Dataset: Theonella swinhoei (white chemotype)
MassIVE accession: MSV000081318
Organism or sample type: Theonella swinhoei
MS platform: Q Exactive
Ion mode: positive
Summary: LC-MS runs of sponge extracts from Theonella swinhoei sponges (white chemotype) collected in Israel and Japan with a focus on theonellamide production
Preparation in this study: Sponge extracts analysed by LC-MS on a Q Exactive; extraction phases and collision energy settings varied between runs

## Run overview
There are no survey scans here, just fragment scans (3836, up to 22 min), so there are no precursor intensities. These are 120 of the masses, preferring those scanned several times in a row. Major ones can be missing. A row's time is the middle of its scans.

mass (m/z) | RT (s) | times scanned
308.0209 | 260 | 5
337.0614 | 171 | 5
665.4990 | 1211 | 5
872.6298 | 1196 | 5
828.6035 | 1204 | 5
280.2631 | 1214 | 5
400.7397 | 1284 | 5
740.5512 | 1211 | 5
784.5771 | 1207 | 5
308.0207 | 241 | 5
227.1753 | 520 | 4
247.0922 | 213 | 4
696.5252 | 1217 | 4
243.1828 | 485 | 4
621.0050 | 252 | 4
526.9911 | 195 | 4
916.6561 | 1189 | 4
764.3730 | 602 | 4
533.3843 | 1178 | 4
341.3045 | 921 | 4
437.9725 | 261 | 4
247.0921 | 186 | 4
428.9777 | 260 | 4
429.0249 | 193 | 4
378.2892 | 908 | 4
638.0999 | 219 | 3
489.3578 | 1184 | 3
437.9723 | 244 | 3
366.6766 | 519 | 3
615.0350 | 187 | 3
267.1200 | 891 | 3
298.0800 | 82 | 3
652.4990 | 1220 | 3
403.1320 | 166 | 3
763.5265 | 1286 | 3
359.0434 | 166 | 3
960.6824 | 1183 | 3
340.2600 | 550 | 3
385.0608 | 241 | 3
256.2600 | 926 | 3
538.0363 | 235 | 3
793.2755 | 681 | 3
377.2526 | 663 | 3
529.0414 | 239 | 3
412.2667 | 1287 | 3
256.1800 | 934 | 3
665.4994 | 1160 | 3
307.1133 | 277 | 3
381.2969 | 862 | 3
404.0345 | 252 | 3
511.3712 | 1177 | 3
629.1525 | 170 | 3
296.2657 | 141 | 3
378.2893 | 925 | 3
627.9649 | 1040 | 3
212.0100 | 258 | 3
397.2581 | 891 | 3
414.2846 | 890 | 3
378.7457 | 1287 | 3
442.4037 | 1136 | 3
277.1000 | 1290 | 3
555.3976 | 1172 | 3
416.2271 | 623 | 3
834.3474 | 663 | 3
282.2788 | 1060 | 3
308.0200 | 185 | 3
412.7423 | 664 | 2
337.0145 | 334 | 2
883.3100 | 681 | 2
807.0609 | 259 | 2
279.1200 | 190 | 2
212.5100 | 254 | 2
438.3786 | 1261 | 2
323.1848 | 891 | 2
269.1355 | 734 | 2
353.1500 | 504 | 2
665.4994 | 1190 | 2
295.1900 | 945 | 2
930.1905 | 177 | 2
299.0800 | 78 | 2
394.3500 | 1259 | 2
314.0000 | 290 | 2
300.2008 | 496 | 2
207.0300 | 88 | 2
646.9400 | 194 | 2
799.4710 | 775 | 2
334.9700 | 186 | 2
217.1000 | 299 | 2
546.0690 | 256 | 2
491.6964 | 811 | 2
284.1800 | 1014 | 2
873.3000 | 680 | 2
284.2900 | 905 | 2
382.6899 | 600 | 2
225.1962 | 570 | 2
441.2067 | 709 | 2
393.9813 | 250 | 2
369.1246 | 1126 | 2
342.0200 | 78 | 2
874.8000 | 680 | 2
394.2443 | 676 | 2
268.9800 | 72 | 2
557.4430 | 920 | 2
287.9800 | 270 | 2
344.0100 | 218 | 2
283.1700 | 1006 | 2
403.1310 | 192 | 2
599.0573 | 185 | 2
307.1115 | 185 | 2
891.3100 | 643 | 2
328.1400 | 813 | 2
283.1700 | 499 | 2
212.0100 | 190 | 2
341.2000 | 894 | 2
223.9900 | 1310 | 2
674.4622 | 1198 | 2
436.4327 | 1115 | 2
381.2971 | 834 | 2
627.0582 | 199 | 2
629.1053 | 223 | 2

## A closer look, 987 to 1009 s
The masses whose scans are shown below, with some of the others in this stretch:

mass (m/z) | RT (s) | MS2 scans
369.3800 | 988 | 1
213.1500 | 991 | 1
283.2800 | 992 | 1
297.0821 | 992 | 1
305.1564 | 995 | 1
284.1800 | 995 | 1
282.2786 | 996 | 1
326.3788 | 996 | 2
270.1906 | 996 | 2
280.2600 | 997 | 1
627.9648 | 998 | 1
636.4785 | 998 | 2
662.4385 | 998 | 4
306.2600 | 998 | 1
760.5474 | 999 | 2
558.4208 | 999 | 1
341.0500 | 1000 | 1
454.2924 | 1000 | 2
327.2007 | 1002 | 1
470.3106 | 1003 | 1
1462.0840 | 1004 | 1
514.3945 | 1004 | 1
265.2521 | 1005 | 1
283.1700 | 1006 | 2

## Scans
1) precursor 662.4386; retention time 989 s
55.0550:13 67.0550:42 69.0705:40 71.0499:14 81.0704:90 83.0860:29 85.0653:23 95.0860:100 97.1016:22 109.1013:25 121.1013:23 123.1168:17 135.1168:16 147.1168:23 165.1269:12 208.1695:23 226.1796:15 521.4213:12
Ion C34H65NO9P+, likely [M+H]+ of C34H64NO9P; structure open. Confidence 0.71.
Peaks: 55.0550 = C4H7+; 67.0550 = C5H7+; 69.0705 = C5H9+; 71.0499 = C4H7O+; 81.0704 = C6H9+; 83.0860 = C6H11+; 85.0653 = C5H9O+; 95.0860 = C7H11+; 97.1016 = C7H13+; 109.1013 = C8H13+; 121.1013 = C9H13+; 123.1168 = C9H15+; 135.1168 = C10H15+; 147.1168 = C11H15+; 208.1695 = C13H22NO+; 521.4213 = C32H57O5+

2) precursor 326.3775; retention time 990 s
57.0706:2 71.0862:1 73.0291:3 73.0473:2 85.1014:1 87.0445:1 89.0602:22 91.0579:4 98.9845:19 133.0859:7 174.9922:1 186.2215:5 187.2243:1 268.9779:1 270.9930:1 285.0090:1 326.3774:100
Ion formula probably C22H48N+. This spectrum alone may not be enough to confirm it.

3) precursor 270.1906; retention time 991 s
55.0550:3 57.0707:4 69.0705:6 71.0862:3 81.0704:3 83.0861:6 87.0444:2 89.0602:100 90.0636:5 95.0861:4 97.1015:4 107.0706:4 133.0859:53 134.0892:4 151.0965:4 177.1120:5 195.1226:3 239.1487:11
[M+NH4]+ of C11H24O6; a weak lead is 2,5,8,11,14-Pentaoxahexadecan-16-ol, COCCOCCOCCOCCOCCO or something close to it. Confidence 0.61. Likely class: Organooxygen compounds.
Chance of each structure for C11H24O6 [M+NH4]+: 2,5,8,11,14-Pentaoxahexadecan-16-ol, COCCOCCOCCOCCOCCO: 0.41; other: 0.59
Peaks: 57.0707 = C4H9+; 69.0705 = C5H9+; 83.0861 = C6H11+; 89.0602 = C4H9O2+; 97.1015 = C7H13+; 133.0859 = C6H13O3+; 177.1120 = C8H17O4+

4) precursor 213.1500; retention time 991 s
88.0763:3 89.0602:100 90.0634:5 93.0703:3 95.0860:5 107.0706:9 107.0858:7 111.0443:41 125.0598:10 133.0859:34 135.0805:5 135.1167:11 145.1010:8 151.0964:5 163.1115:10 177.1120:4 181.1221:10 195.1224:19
Low-mass fragments fit 125.0598 C7H9O2+, 111.0443 C6H7O2+, 107.0858 C8H11+, 107.0706 C4H11O3+, 95.0860 C7H11+, 89.0602 C4H9O2+. Often a marker: 89.0602 (polyethylene glycol unit); isomers are possible.

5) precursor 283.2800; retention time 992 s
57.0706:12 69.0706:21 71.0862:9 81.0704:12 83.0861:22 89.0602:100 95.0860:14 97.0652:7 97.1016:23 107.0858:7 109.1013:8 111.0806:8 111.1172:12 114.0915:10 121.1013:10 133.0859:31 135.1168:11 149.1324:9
Low-mass fragments fit 83.0861 C6H11+, 81.0704 C6H9+, 71.0862 C5H11+, 69.0706 C5H9+.

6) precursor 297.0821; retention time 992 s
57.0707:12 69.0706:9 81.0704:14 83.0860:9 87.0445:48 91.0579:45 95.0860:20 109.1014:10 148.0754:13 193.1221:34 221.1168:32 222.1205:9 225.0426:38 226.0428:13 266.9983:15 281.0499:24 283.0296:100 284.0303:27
Low-mass fragments fit 95.0860 C7H11+, 87.0445 C4H7O2+, 83.0860 C6H11+, 81.0704 C6H9+, 69.0706 C5H9+.

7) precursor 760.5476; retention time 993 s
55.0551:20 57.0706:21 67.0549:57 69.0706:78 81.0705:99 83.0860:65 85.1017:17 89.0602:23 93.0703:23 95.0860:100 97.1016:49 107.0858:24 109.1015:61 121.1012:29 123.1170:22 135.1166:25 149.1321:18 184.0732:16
Likely the lipid PE 36:2;O (C41H78NO9P, [M+H]+). Confidence 0.70.
Peaks: 55.0551 = C4H7+; 57.0706 = C4H9+; 67.0549 = C5H7+; 69.0706 = C5H9+; 81.0705 = C6H9+; 83.0860 = C6H11+; 85.1017 = C6H13+; 93.0703 = C7H9+; 95.0860 = C7H11+; 97.1016 = C7H13+; 107.0858 = C8H11+; 109.1015 = C8H13+; 121.1012 = C9H13+; 123.1170 = C9H15+; 135.1166 = C10H15+; 149.1321 = C11H17+; 184.0732 = C5H15NO4P+

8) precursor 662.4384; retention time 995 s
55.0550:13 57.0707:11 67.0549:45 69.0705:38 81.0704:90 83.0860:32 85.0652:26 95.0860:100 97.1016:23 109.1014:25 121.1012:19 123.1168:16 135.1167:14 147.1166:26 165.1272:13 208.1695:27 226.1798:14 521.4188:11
Ion C34H65NO9P+, likely [M+H]+ of C34H64NO9P; structure open. Confidence 0.71.
Peaks: 55.0550 = C4H7+; 57.0707 = C4H9+; 67.0549 = C5H7+; 69.0705 = C5H9+; 81.0704 = C6H9+; 83.0860 = C6H11+; 85.0652 = C5H9O+; 95.0860 = C7H11+; 97.1016 = C7H13+; 109.1014 = C8H13+; 121.1012 = C9H13+; 123.1168 = C9H15+; 135.1167 = C10H15+; 147.1166 = C11H15+; 165.1272 = C11H17O+; 208.1695 = C13H22NO+

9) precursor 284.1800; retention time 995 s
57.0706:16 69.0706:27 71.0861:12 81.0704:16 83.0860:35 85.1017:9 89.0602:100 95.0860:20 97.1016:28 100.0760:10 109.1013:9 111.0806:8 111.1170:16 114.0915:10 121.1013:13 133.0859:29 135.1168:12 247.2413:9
Low-mass fragments fit 133.0859 C6H13O3+, 121.1013 C9H13+, 114.0915 C6H12NO+, 111.1170 C8H15+, 111.0806 C7H11O+, 109.1013 C8H13+, 100.0760 C5H10NO+, 97.1016 C7H13+, 95.0860 C7H11+, 85.1017 C6H13+, 83.0860 C6H11+, 81.0704 C6H9+, 71.0861 C5H11+, 69.0706 C5H9+. Often a marker: 133.0859 (polyethylene glycol unit); isomers are possible.

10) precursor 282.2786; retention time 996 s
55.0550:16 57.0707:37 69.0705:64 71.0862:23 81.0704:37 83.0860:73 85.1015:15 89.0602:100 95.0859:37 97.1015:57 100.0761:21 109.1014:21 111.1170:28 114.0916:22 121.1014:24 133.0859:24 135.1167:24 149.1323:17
Composition C18H36NO+; not identified further. Confidence 1.00. Likely class: Fatty Acyls.
Peaks: 55.0550 = C4H7+; 57.0707 = C4H9+; 69.0705 = C5H9+; 71.0862 = C5H11+; 81.0704 = C6H9+; 83.0860 = C6H11+; 85.1015 = C6H13+; 95.0859 = C7H11+; 97.1015 = C7H13+; 100.0761 = C5H10NO+; 109.1014 = C8H13+; 111.1170 = C8H15+; 114.0916 = C6H12NO+; 121.1014 = C9H13+; 135.1167 = C10H15+; 149.1323 = C11H17+

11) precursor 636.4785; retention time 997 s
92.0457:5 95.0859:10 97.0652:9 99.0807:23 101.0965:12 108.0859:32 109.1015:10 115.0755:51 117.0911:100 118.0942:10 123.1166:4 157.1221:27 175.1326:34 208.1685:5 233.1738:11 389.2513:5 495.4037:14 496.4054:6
Low-mass fragments fit 117.0911 C6H13O2+, 115.0755 C6H11O2+, 109.1015 C8H13+, 101.0965 C6H13O+, 99.0807 C6H11O+, 97.0652 C6H9O+, 95.0859 C7H11+.

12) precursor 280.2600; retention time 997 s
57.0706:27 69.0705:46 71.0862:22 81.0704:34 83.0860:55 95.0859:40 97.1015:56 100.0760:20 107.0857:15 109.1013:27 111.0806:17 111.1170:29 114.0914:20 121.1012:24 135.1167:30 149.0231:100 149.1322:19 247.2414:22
Low-mass fragments fit 71.0862 C5H11+, 69.0705 C5H9+, 57.0706 C4H9+.

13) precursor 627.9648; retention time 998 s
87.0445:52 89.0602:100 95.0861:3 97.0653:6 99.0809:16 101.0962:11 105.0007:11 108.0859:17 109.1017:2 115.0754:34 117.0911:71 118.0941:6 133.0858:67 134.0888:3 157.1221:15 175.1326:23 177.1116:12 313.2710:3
Low-mass fragments fit 117.0911 C6H13O2+, 115.0754 C6H11O2+, 101.0962 C6H13O+, 99.0809 C6H11O+, 97.0653 C6H9O+, 89.0602 C4H9O2+, 87.0445 C4H7O2+. Often a marker: 89.0602 (polyethylene glycol unit); isomers are possible.

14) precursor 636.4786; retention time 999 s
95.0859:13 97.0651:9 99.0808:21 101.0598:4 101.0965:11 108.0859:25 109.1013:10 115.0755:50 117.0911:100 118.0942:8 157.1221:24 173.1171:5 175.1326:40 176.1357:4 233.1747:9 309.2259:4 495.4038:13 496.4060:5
Low-mass fragments fit 117.0911 C6H13O2+, 115.0755 C6H11O2+, 109.1013 C8H13+, 101.0965 C6H13O+, 99.0808 C6H11O+, 97.0651 C6H9O+, 95.0859 C7H11+.

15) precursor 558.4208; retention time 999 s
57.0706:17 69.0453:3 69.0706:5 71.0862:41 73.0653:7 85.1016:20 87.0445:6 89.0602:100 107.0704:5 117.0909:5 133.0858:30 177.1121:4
Tentatively CCCCCCCCCOCCOCCOCCOCCOCCOCCOCCOCCOCCO (C27H56O10, [M+NH4]+). Confidence 0.55. Likely class: Organooxygen compounds.
Chance of each structure for C27H56O10 [M+NH4]+: CCCCCCCCCOCCOCCOCCOCCOCCOCCOCCOCCOCCO: 0.55; other: 0.45
Peaks: 57.0706 = C4H9+; 69.0706 = C5H9+; 71.0862 = C5H11+; 73.0653 = C4H9O+; 85.1016 = C6H13+; 87.0445 = C4H7O2+; 89.0602 = C4H9O2+; 107.0704 = C4H11O3+; 117.0909 = C6H13O2+; 133.0858 = C6H13O3+

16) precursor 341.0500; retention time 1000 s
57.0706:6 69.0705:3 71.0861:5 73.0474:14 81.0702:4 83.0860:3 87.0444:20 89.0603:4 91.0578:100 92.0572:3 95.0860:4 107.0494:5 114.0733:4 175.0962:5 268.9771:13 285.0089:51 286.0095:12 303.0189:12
Low-mass fragments fit 87.0444 C4H7O2+, 71.0861 C5H11+, 57.0706 C4H9+.

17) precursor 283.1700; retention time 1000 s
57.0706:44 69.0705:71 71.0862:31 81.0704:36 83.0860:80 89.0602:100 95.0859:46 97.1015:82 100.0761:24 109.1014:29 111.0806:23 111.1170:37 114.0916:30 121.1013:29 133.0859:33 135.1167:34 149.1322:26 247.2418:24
Low-mass fragments fit 121.1013 C9H13+, 111.1170 C8H15+, 111.0806 C7H11O+, 109.1014 C8H13+, 97.1015 C7H13+, 95.0859 C7H11+, 89.0602 C4H9O2+, 83.0860 C6H11+, 81.0704 C6H9+, 71.0862 C5H11+, 69.0705 C5H9+, 57.0706 C4H9+. Often a marker: 89.0602 (polyethylene glycol unit); isomers are possible.

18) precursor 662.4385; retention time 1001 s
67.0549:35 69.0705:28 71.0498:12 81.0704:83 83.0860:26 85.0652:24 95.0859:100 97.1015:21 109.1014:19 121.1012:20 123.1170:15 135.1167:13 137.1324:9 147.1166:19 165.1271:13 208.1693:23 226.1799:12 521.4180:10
Ion formula probably C34H65NO9P+. Confidence 0.71.
Peaks: 67.0549 = C5H7+; 69.0705 = C5H9+; 71.0498 = C4H7O+; 81.0704 = C6H9+; 83.0860 = C6H11+; 85.0652 = C5H9O+; 95.0859 = C7H11+; 97.1015 = C7H13+; 109.1014 = C8H13+; 121.1012 = C9H13+; 123.1170 = C9H15+; 135.1167 = C10H15+; 137.1324 = C10H17+; 147.1166 = C11H15+; 165.1271 = C11H17O+

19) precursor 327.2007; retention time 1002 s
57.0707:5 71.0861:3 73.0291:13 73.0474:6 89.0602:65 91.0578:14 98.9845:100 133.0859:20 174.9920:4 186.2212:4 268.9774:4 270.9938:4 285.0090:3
Composition C14H31O8+; not identified further.

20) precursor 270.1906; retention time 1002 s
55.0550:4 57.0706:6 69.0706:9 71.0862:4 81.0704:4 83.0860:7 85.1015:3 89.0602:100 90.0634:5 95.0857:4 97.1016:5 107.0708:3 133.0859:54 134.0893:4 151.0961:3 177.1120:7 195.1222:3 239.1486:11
[M+NH4]+ of C11H24O6; a weak lead is 2,5,8,11,14-Pentaoxahexadecan-16-ol, COCCOCCOCCOCCOCCO or something close to it. Confidence 0.61. Likely class: Organooxygen compounds.
Chance of each structure for C11H24O6 [M+NH4]+: 2,5,8,11,14-Pentaoxahexadecan-16-ol, COCCOCCOCCOCCOCCO: 0.41; other: 0.59
Peaks: 57.0706 = C4H9+; 69.0706 = C5H9+; 71.0862 = C5H11+; 83.0860 = C6H11+; 89.0602 = C4H9O2+; 97.1016 = C7H13+; 133.0859 = C6H13O3+; 177.1120 = C8H17O4+

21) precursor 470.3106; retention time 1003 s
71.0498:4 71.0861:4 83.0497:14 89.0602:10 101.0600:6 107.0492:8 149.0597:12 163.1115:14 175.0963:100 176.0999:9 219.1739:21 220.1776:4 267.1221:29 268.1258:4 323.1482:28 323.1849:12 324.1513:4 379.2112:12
Ion C25H44NO7+, likely [M+NH4]+ of C25H40O7; structure open. Confidence 0.82.
Chance of each structure for C25H40O7 [M+NH4]+: CCC(=O)OCC(CO)(CO)COC(=O)CCc1cc(C(C)(C)C)c(O)c(C(C)(C)C)c1 (in silico): 0.20; other: 0.80
Peaks: 71.0498 = C4H7O+; 83.0497 = C5H7O+; 101.0600 = C5H9O2+; 107.0492 = C7H7O+; 149.0597 = C9H9O2+; 163.1115 = C11H15O+; 175.0963 = C8H15O4+

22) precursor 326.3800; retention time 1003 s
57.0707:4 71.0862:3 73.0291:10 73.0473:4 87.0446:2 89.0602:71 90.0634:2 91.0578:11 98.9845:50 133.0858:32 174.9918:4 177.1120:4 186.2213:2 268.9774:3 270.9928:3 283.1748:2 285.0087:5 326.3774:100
Low-mass fragments fit 89.0602 C4H9O2+, 73.0291 C3H5O2+. Often a marker: 89.0602 (polyethylene glycol unit); isomers are possible.

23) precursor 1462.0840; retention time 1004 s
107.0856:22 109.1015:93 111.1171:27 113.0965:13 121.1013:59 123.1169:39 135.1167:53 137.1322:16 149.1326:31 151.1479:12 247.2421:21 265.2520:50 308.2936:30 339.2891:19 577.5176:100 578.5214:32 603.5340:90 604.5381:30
Ion formula probably C78H156N2NaO16P2+. This ion alone may not settle the call. Confidence 0.70.
Peaks: 107.0856 = C8H11+; 109.1015 = C8H13+; 111.1171 = C8H15+; 113.0965 = C7H13O+; 121.1013 = C9H13+; 123.1169 = C9H15+; 135.1167 = C10H15+; 137.1322 = C10H17+; 149.1326 = C11H17+; 151.1479 = C11H19+; 247.2421 = C18H31+; 265.2520 = C16H34NaO+; 308.2936 = C18H39NNaO+; 339.2891 = C19H40NaO3+

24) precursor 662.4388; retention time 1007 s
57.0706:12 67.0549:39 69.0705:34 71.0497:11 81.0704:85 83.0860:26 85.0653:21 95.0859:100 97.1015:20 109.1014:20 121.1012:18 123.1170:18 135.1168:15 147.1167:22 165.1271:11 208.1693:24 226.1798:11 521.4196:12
Ion formula probably C34H65NO9P+. Confidence 0.71.
Peaks: 57.0706 = C4H9+; 67.0549 = C5H7+; 69.0705 = C5H9+; 71.0497 = C4H7O+; 81.0704 = C6H9+; 83.0860 = C6H11+; 85.0653 = C5H9O+; 95.0859 = C7H11+; 97.1015 = C7H13+; 109.1014 = C8H13+; 121.1012 = C9H13+; 123.1170 = C9H15+; 135.1168 = C10H15+; 147.1167 = C11H15+; 165.1271 = C11H17O+

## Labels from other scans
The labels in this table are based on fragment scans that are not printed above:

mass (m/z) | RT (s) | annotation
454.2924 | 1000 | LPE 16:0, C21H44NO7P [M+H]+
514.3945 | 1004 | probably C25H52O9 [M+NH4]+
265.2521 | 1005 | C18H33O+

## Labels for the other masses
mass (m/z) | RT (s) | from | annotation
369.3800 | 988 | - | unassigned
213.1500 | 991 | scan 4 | unassigned
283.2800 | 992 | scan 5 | unassigned
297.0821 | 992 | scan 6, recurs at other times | unassigned (perhaps background, or a peak's tail)
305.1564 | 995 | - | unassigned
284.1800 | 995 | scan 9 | unassigned
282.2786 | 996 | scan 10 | C18H36NO+
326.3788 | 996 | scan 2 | tentatively C22H48N+
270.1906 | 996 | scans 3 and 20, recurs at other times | tentatively 2,5,8,11,14-Pentaoxahexadecan-16-ol or an isomer, C11H24O6 [M+NH4]+, usually a lab contaminant (perhaps background, or a peak's tail)
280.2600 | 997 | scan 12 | unassigned
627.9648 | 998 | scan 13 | unassigned
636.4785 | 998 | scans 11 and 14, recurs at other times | unassigned (perhaps background, or a peak's tail)
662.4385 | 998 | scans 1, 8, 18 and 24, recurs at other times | probably C34H64NO9P [M+H]+ (perhaps background, or a peak's tail)
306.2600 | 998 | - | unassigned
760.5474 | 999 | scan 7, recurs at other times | likely PE 36:2;O, C41H78NO9P [M+H]+ (perhaps background, or a peak's tail)
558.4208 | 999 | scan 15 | tentatively CCCCCCCCCOCCOCCOCCOCCOCCOCCOCCOCCOCCO, C27H56O10 [M+NH4]+, usually a lab contaminant
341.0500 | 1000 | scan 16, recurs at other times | unassigned (perhaps background, or a peak's tail)
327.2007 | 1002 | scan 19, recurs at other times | probably C14H31O8+ (perhaps background, or a peak's tail)
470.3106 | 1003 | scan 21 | probably C25H40O7 [M+NH4]+
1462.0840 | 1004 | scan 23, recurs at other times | tentatively C78H156N2NaO16P2+ (perhaps background, or a peak's tail)
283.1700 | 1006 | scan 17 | unassigned